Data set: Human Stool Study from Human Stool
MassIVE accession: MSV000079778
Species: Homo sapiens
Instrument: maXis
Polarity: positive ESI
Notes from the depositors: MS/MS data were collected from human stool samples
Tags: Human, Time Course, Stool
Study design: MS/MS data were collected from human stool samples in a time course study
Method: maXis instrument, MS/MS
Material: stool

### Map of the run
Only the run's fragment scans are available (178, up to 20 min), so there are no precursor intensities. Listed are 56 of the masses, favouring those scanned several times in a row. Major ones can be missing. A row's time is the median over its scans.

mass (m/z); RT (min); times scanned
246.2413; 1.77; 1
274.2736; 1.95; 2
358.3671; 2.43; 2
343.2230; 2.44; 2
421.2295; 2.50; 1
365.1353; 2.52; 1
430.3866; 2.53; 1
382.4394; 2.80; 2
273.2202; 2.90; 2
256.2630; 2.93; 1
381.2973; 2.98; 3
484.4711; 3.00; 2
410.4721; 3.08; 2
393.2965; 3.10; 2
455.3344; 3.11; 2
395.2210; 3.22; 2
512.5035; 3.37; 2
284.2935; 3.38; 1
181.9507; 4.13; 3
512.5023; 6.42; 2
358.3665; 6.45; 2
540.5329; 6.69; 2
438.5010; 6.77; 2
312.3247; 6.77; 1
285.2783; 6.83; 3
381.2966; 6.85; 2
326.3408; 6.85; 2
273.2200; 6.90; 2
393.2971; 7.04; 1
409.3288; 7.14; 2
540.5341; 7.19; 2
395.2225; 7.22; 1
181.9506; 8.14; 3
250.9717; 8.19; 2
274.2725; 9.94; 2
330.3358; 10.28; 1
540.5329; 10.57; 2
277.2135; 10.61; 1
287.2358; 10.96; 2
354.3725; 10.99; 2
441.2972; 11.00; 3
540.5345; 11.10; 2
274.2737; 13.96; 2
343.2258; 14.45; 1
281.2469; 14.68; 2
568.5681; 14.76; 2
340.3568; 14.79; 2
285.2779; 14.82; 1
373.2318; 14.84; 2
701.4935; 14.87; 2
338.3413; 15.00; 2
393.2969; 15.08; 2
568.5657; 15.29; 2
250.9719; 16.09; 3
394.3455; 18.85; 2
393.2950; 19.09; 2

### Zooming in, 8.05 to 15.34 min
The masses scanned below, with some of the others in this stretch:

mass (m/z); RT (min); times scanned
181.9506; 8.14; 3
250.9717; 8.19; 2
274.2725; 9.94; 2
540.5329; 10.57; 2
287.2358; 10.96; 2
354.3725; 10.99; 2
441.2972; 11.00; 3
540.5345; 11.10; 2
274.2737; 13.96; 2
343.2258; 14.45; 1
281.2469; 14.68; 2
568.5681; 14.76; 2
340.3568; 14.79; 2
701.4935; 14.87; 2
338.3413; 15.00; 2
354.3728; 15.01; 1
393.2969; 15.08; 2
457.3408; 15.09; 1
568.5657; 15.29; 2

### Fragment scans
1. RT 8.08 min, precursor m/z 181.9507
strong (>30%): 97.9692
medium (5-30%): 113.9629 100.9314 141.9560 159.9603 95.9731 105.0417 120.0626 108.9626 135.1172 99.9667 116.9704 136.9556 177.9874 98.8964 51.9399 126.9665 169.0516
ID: Likely inorganic or metal-containing ion. A better scan would help confirm this. Confidence 0.78.

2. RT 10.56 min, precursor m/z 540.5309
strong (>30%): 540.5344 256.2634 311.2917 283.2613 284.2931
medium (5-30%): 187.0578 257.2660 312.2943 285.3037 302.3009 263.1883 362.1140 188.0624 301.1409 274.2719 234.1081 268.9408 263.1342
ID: Tentative formulas, best first: C34H70NO3+ 0.25. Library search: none.

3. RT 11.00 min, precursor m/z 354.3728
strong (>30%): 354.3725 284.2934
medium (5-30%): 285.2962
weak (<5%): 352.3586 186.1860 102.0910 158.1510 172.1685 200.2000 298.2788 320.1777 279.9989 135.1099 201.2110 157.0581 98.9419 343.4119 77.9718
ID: Ion C23H48NO+, likely [M+H]+ of C23H47NO; structure open. Confidence 0.94.
Possible structures for C23H47NO [M+H]+ (probability):
amylamine-C18:0, CCCCCCCCCCCCCCCCCC(=O)NCCCCC, p=0.08
N-(3-methylbutyl)octadecanamide, CCCCCCCCCCCCCCCCCC(=O)NCCC(C)C, p=0.08
N-undecyldodecanamide, CCCCCCCCCCCNC(=O)CCCCCCCCCCC, p=0.04
none of these, p=0.80
Peak formulas, by exact mass:
102.0910 = C5H12NO+
172.1685 = C10H22NO+
186.1860 = C11H24NO+
200.2000 = C12H26NO+
284.2934 = C18H38NO+
354.3725 = precursor

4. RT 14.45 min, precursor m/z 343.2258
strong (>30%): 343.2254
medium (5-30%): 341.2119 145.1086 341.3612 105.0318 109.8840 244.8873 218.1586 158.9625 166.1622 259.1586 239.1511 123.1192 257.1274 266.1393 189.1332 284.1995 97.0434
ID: Ion formula probably C22H31O3+.

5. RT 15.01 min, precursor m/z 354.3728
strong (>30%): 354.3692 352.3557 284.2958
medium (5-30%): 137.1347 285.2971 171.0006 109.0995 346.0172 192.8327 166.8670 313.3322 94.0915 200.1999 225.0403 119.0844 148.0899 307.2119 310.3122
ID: Ion formula probably C23H48NO+.

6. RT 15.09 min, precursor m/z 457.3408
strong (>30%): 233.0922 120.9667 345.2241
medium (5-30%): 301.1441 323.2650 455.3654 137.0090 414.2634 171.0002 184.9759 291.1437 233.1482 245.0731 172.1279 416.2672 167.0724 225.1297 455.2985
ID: [M+Na]+ of C24H51O4P; best candidate, uncertain: Tris(2-ethylhexyl)phosphate, CCCCC(CC)COP(=O)(OCC(CC)CCCC)OCC(CC)CCCC. Much of the strong signal is not assigned to this ion.

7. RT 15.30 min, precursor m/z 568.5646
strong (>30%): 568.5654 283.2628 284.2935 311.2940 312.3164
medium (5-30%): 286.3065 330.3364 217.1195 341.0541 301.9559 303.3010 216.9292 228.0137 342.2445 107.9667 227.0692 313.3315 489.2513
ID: Ion formula probably C36H74NO3+.

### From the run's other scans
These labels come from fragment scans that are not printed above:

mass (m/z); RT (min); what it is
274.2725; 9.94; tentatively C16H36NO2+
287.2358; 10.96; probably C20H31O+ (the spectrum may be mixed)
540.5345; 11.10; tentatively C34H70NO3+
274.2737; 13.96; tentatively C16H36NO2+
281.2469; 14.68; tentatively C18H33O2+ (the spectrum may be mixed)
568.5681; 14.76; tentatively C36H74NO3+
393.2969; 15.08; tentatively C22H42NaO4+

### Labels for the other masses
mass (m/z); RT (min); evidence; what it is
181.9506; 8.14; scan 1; probably an inorganic or metal-containing ion
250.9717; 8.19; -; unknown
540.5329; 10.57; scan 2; unknown
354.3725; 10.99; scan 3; probably C23H47NO [M+H]+
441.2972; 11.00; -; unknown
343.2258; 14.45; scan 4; tentatively C22H31O3+
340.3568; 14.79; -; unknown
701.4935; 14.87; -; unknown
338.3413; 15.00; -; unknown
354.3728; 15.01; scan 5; tentatively C23H48NO+
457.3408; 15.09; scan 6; tentatively Tris(2-ethylhexyl)phosphate, C24H51O4P [M+Na]+ (the spectrum may be mixed), usually a lab contaminant
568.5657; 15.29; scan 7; tentatively C36H74NO3+